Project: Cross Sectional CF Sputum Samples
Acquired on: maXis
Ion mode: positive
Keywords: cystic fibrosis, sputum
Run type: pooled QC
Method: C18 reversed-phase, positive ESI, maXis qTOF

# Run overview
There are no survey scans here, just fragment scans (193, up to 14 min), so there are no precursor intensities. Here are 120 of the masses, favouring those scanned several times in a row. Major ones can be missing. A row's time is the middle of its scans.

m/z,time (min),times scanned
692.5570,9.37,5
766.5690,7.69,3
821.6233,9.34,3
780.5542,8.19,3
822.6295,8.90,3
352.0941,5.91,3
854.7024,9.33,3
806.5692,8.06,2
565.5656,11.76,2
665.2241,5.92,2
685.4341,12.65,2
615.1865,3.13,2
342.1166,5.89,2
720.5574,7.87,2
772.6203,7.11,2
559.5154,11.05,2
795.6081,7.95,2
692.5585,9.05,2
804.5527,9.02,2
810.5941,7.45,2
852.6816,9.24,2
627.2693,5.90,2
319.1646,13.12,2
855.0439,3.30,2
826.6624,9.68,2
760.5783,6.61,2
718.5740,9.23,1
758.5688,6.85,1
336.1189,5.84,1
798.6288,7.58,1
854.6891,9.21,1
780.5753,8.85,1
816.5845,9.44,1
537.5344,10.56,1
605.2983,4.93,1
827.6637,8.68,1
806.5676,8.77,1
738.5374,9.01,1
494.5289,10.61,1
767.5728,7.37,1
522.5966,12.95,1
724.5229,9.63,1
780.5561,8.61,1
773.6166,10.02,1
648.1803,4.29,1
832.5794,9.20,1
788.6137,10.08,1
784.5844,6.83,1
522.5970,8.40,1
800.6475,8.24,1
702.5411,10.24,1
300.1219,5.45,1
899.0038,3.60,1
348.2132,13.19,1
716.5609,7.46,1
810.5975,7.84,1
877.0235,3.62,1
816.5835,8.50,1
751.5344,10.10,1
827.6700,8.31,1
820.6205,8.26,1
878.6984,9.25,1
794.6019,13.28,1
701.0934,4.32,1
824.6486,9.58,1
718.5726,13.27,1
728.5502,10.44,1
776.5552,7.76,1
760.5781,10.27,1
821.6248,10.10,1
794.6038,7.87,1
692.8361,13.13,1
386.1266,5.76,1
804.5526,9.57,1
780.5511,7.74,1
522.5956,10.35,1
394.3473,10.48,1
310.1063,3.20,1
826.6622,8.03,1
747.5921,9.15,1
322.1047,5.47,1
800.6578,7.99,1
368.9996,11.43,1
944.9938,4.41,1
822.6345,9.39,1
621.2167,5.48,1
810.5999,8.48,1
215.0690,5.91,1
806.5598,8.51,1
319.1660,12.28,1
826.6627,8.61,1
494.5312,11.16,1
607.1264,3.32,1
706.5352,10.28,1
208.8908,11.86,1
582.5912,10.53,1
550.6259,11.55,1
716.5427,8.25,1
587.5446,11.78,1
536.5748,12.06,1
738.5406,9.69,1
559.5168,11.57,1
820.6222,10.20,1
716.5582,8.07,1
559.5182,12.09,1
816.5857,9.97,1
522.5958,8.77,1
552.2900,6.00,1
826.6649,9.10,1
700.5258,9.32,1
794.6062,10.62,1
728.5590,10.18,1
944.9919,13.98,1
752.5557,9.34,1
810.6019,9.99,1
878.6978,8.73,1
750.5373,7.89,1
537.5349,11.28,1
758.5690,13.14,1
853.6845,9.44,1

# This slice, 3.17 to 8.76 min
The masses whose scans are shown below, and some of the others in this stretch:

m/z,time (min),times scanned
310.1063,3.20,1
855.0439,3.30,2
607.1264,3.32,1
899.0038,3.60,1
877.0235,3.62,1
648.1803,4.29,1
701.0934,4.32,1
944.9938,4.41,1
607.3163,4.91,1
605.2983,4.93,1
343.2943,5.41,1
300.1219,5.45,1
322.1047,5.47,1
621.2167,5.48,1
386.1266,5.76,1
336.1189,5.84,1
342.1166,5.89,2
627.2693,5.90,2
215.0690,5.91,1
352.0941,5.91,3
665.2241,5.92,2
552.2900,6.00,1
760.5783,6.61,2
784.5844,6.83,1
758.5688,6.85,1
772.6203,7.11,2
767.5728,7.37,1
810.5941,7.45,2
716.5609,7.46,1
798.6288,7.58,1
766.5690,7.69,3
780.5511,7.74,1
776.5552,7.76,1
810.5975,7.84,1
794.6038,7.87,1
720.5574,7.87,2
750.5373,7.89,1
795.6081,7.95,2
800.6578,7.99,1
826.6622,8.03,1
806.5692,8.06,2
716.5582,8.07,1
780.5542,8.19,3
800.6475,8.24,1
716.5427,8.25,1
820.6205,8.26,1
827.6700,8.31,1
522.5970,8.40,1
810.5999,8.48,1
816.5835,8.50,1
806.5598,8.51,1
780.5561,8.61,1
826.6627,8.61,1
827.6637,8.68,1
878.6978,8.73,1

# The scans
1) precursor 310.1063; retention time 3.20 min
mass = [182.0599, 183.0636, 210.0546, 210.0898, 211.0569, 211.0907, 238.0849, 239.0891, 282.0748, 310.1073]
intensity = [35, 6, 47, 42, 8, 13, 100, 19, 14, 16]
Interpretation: Tentative composition C18H16NO4+. (p = 0.58).
Peaks: 182.0599 C12H8NO+ | 210.0546 C13H8NO2+ | 210.0898 C14H12NO+ | 238.0849 C15H12NO2+ | 282.0748 C16H12NO4+ | 310.1073 C18H16NO4+ (precursor)

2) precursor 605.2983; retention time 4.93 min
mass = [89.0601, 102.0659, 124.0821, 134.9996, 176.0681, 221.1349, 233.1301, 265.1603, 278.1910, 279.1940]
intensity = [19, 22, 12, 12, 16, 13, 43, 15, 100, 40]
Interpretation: Small ions: 89.0601 C4H9O2+. Formula: undetermined. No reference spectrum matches.

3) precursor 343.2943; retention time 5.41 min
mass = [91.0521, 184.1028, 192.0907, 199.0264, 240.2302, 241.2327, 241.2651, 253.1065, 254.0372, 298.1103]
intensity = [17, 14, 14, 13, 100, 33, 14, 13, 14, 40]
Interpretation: Tentative composition C19H39N2O3+. Some main peaks are unassigned, so the spectrum may be mixed.

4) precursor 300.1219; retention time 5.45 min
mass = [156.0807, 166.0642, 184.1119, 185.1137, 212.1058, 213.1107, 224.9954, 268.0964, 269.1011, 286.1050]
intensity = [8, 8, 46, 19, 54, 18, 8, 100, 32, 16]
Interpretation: Losses from the precursor: CH4O to 268.0964. Candidate ion formulas, none certain: C17H18NO4+ 0.70. If right, neutral C17H17NO4, [M+H]+. Under C17H18NO4+: assigned product ions: 268.0964 C16H14NO3+, 212.1058 C14H14NO+, 184.1119 C13H14N+, 166.0642 C12H8N+, 156.0807 C11H10N+. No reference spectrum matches.

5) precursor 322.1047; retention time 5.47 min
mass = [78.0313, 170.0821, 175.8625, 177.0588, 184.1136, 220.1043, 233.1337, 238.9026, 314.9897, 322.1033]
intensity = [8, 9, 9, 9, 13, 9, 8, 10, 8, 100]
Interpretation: The ion is C17H17NNaO4+. This ion alone may not settle the call.

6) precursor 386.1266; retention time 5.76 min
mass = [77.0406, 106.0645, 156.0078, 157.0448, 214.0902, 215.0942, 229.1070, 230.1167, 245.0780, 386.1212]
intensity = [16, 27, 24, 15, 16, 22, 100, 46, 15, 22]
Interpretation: C18H20N5O3S+; most likely C18H19N5O3S as [M+H]+. No structure assigned. (p = 0.81).
Peaks: 106.0645 C7H8N+ | 214.0902 C10H16NO2S+ | 215.0942 C13H13NO2+• | 229.1070 C12H13N4O+ | 230.1167 C14H16NO2+ | 245.0780 C12H11N3O3+•

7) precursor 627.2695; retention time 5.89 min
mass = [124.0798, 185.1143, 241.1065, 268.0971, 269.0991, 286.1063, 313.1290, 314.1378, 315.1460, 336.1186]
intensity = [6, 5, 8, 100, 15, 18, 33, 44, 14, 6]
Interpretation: The ion is C36H39N2O8+. (p = 0.99). Class: Coumarins and derivatives.
Peaks: 241.1065 C12H17O5+ | 268.0971 C16H14NO3+ | 286.1063 C16H16NO4+ | 313.1290 C15H21O7+ | 314.1378 C18H20NO4+

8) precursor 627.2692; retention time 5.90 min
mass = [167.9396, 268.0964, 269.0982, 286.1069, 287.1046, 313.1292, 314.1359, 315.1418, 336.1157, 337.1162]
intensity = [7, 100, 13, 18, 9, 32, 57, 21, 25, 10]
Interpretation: Tentative composition C36H39N2O8+. (p = 0.57).
Peaks: 268.0964 C16H14NO3+ | 286.1069 C16H16NO4+ | 313.1292 C15H21O7+ | 314.1359 C15H22O7+• | 336.1157 C24H16O2+•

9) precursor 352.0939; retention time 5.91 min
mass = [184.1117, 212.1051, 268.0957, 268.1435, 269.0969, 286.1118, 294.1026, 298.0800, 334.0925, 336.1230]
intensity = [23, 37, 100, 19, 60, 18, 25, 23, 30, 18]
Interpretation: [M+K]+ of C18H19NO4; best candidate, uncertain: Coumarin 314, CCOC(=O)c1cc2cc3c4c(c2oc1=O)CCCN4CCC3.

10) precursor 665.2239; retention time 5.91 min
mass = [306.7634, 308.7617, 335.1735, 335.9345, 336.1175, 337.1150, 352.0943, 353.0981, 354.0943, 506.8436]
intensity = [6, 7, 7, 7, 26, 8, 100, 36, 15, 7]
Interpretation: Appears at about the same time as scan 9, and together they fit one molecule, C18H19NO4, as [M+K]+ there and [2M+K]+ here. So this ion is probably C36H38KN2O8+.
Peaks: 337.1150 C14H22KN2O5+ | 354.0943 C14H21KNO7+

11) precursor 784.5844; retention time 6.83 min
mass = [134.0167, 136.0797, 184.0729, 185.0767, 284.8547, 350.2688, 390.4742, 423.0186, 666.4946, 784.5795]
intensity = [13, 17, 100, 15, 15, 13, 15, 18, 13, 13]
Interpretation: Likely the lipid PC 36:3 (C44H82NO8P, [M+H]+).

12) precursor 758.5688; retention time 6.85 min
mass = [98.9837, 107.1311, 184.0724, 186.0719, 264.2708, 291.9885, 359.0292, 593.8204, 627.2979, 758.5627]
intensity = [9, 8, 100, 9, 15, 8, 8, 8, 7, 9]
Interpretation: [M+H]+ of PC 34:2, C42H80NO8P (rule-based lipid annotation).
Peaks: 98.9837 H4O4P+ | 758.5627 C42H81NO8P+ (precursor)

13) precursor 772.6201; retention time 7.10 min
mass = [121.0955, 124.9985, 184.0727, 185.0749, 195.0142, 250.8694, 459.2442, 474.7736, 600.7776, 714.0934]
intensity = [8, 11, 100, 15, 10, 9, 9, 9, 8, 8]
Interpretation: [M+H]+ of PC O-36:2, C44H86NO7P (rule-based lipid annotation). Sum composition; the individual chains are not resolved.

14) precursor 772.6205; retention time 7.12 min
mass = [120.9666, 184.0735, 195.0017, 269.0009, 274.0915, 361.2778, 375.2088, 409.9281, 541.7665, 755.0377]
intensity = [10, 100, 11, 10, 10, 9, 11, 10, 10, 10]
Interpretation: [M+H]+ of PC O-36:2, C44H86NO7P (rule-based lipid annotation).

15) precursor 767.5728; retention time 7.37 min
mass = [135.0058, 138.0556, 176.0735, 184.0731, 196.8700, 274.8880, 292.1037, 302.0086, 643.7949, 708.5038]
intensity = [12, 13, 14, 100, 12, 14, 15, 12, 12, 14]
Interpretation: Losses from the precursor: C3H9N to 708.5038. Small ions: 138.0556 C7H8NO2+. Formula: undetermined. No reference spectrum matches.

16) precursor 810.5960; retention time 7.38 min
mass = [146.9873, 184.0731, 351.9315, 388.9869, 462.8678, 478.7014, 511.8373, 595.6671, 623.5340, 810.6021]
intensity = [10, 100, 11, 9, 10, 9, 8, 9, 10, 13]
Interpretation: [M+H]+ of PC 38:4, C46H84NO8P (rule-based lipid annotation).
Peaks: 623.5340 C35H76O6P+ | 810.6021 C46H85NO8P+ (precursor)

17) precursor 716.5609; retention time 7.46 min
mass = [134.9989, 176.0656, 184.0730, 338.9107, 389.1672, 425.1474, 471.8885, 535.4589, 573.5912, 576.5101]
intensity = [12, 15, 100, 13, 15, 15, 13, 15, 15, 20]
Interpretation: [M+H]+ of PC O-32:2, C40H78NO7P (rule-based lipid annotation).
Peaks: 576.5101 C33H71NO4P+

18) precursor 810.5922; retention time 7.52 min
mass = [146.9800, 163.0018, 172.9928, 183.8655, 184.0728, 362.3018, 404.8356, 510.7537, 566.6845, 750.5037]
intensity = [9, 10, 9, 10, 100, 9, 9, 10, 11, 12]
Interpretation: Tentative composition C44H86NNaO8P+. This ion alone may not settle the call. (p = 0.64).
Peaks: 362.3018 C21H41NNaO2+

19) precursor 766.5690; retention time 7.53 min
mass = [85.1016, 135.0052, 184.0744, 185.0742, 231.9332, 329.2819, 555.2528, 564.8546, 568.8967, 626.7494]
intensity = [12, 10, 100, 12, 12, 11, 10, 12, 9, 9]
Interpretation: Lipid: PC O-36:5 (C44H80NO7P, [M+H]+).
Peaks: 85.1016 C6H13+ | 329.2819 C23H37O+

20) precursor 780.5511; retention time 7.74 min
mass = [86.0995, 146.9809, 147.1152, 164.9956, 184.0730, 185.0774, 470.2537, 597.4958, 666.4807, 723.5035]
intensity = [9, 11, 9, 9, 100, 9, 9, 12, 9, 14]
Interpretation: Likely the lipid PC 36:5 (C44H78NO8P, [M+H]+). (p = 0.74).
Peaks: 164.9956 C4H6O5P+

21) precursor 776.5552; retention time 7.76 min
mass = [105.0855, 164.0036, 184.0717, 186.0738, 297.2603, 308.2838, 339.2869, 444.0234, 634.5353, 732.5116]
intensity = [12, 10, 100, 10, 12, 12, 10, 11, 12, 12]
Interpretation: Tentative composition C45H79NO7P+. (p = 0.57).
Peaks: 339.2869 C21H39O3+ | 634.5353 C39H73NO3P+ | 732.5116 C43H73O7P+•

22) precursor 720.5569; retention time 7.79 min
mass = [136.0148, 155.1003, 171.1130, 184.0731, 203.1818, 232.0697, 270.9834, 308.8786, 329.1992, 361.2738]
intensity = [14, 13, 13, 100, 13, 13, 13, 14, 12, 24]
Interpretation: PC 31:0, C39H78NO8P, [M+H]+; phosphatidylcholine by its class-specific fragments.
Peaks: 136.0148 C3H7NO3P+ | 329.1992 C20H27NO3+• | 361.2738 C23H37O3+

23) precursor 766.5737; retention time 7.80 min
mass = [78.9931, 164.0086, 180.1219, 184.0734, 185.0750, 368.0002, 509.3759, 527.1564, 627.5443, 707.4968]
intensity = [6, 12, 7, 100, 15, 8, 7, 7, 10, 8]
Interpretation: The ion is C44H81NO7P+. (p = 0.98). Class: Glycerophospholipids.
Peaks: 180.1219 C7H18NO4+ | 509.3759 C30H54O4P+ | 627.5443 C38H76O4P+ | 707.4968 C41H72O7P+

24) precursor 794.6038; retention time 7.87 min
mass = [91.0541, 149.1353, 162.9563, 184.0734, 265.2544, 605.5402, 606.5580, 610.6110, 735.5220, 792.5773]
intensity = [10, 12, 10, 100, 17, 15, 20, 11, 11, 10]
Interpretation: Likely the lipid PC O-38:5 (C46H84NO7P, [M+H]+). (p = 0.74).
Peaks: 91.0541 C7H7+ | 265.2544 C18H33O+ | 610.6110 C39H80NO3+

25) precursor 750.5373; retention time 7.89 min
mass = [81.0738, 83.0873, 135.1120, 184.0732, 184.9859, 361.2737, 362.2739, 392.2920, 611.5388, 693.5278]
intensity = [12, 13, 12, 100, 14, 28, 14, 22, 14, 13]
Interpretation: Small ions: 135.1120 C5H15N2O2+. Formula: undetermined. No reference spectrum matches.

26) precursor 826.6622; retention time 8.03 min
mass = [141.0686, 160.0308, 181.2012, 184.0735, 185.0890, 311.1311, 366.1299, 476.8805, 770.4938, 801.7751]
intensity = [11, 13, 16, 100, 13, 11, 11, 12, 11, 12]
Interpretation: Likely the lipid PC O-40:3 (C48H92NO7P, [M+H]+). A better scan would help confirm this. (p = 0.75).
Peaks: 141.0686 C4H14O3P+

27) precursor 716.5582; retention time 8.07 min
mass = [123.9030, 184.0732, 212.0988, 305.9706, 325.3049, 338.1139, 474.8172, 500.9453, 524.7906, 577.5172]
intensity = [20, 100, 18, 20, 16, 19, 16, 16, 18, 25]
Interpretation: Lipid: PC O-32:2 (C40H78NO7P, [M+H]+).
Peaks: 577.5172 C37H69O4+

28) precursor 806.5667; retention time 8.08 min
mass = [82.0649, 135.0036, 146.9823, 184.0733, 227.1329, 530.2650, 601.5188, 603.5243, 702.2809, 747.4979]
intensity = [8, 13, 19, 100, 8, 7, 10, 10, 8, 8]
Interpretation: Likely the lipid PC 38:6 (C46H80NO8P, [M+H]+). (p = 0.74).
Peaks: 82.0649 C5H8N+ | 601.5188 C39H69O4+ | 747.4979 C43H72O8P+

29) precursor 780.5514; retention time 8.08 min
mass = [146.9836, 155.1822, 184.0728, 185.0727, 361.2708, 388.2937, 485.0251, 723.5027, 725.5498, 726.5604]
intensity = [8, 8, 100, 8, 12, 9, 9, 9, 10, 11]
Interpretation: C44H79NO8P+; most likely C44H78NO8P as [M+H]+. No structure assigned. (p = 0.92). Class: Glycerophospholipids.
Peaks: 146.9836 C4H4O4P+ | 725.5498 C42H78O7P+ | 726.5604 C42H79O7P+•

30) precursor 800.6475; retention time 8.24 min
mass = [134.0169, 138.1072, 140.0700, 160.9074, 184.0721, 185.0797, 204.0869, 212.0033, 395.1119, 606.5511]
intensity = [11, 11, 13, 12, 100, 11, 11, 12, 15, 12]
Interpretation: Lipid: PC O-38:2 (C46H90NO7P, [M+H]+). Only the total of carbons and double bonds is known.
Peaks: 140.0700 C7H10NO2+ | 185.0797 C9H13O4+

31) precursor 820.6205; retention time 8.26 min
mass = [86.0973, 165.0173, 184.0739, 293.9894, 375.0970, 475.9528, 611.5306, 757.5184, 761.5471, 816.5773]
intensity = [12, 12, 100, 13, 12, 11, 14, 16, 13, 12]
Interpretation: Likely the lipid PC O-40:6 (C48H86NO7P, [M+H]+). (p = 0.74).
Peaks: 86.0973 C5H12N+ | 165.0173 C8H5O4+ | 761.5471 C45H78O7P+

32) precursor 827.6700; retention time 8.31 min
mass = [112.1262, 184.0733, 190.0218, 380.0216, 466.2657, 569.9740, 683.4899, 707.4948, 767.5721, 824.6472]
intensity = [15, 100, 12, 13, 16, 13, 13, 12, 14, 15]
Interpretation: Tentative composition C48H93NO7P+. What was isolated is the M+1 isotope of that ion.

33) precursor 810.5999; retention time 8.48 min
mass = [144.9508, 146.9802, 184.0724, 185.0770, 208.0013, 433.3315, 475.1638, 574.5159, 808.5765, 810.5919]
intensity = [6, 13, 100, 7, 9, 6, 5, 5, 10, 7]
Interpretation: Likely the lipid PC 38:4 (C46H84NO8P, [M+H]+). (p = 0.80).
Peaks: 208.0013 C5H7NO6P+ | 433.3315 C27H45O4+ | 810.5919 C46H85NO8P+ (precursor)

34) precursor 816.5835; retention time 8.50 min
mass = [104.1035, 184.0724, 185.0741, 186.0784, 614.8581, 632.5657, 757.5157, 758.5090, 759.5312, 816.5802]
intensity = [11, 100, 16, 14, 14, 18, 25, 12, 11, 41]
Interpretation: Formula: undetermined. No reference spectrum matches.

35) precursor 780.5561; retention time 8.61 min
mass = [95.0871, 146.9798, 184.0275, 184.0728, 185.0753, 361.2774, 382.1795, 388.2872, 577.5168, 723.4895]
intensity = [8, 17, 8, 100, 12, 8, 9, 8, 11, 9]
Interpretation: Likely the lipid PC 36:5 (C44H78NO8P, [M+H]+). (p = 0.86).
Peaks: 388.2872 C24H38NO3+ | 577.5168 C37H69O4+

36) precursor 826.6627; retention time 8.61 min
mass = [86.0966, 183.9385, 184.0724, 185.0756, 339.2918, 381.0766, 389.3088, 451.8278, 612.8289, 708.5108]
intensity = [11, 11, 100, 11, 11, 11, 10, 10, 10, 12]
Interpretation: Level 3: PC O-40:3 | C48H92NO7P | [M+H]+.
Peaks: 86.0966 C5H12N+ | 339.2918 C24H37N+•

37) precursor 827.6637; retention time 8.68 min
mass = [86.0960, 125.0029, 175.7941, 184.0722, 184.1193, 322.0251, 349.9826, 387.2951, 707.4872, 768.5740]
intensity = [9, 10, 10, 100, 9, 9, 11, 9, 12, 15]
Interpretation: Tentative composition C47H92N2O7P+.
Peaks: 86.0960 C5H12N+

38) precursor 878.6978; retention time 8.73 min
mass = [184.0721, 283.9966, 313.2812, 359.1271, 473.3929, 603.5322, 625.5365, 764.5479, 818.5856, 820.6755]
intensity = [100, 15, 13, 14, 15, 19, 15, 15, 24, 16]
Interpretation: Lipid: PC O-44:5 (C52H96NO7P, [M+H]+). Sum composition; the individual chains are not resolved.
Peaks: 603.5322 C39H71O4+ | 820.6755 C50H93O6P+•

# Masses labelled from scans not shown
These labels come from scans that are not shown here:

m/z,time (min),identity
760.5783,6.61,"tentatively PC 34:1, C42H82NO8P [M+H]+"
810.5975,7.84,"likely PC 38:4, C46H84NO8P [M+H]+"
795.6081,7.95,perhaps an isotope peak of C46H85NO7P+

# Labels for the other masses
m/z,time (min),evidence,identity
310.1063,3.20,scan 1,tentatively C18H16NO4+
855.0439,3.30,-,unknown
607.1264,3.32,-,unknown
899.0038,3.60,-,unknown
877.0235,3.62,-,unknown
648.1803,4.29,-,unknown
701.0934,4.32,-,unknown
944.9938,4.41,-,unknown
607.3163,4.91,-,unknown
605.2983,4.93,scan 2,unknown
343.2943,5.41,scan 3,tentatively C19H39N2O3+ (the spectrum may be mixed)
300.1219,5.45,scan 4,unknown
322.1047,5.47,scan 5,probably C17H17NNaO4+
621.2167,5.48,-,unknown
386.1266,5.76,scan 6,probably C18H19N5O3S [M+H]+
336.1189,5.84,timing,"probably [M+Na]+ of the molecule that gives 352.0941 (tentatively Coumarin 314), usually a lab contaminant"
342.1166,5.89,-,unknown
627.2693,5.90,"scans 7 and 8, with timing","probably [2M+H]+ of the molecule that gives 352.0941 (tentatively Coumarin 314), usually a lab contaminant"
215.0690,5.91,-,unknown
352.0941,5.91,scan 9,"tentatively Coumarin 314, C18H19NO4 [M+K]+, usually a lab contaminant"
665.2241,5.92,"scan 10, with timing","probably [2M+K]+ of the molecule that gives 352.0941 (tentatively Coumarin 314), usually a lab contaminant"
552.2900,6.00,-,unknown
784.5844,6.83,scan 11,"likely PC 36:3, C44H82NO8P [M+H]+"
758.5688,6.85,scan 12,"PC 34:2, C42H80NO8P [M+H]+"
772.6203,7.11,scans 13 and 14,"PC O-36:2, C44H86NO7P [M+H]+"
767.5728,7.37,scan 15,unknown
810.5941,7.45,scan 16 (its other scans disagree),"PC 38:4, C46H84NO8P [M+H]+"
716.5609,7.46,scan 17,"PC O-32:2, C40H78NO7P [M+H]+"
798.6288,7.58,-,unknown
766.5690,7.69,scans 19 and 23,"PC O-36:5, C44H80NO7P [M+H]+"
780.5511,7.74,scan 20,"likely PC 36:5, C44H78NO8P [M+H]+"
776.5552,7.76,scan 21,tentatively C45H79NO7P+
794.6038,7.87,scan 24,"likely PC O-38:5, C46H84NO7P [M+H]+"
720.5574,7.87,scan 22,"PC 31:0, C39H78NO8P [M+H]+"
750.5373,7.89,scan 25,unknown
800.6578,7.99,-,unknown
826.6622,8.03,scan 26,"likely PC O-40:3, C48H92NO7P [M+H]+"
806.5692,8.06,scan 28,"likely PC 38:6, C46H80NO8P [M+H]+"
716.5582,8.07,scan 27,"PC O-32:2, C40H78NO7P [M+H]+"
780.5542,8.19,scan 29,probably C44H78NO8P [M+H]+
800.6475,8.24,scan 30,"PC O-38:2, C46H90NO7P [M+H]+"
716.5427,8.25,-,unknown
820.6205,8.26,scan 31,"likely PC O-40:6, C48H86NO7P [M+H]+"
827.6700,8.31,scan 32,perhaps an isotope peak of C48H93NO7P+
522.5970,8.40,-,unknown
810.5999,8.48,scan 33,"likely PC 38:4, C46H84NO8P [M+H]+"
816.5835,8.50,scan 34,unknown
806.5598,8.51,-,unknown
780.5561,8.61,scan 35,"likely PC 36:5, C44H78NO8P [M+H]+"
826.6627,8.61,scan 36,"PC O-40:3, C48H92NO7P [M+H]+"
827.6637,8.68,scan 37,tentatively C47H92N2O7P+
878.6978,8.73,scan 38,"PC O-44:5, C52H96NO7P [M+H]+"

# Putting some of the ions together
- At 5.91 min, 4 masses probably come from one molecule, tentatively Coumarin 314 (C18H19NO4), usually a lab contaminant: 352.0941 [M+K]+, 336.1189 [M+Na]+, 627.2693 [2M+H]+ and 665.2241 [2M+K]+.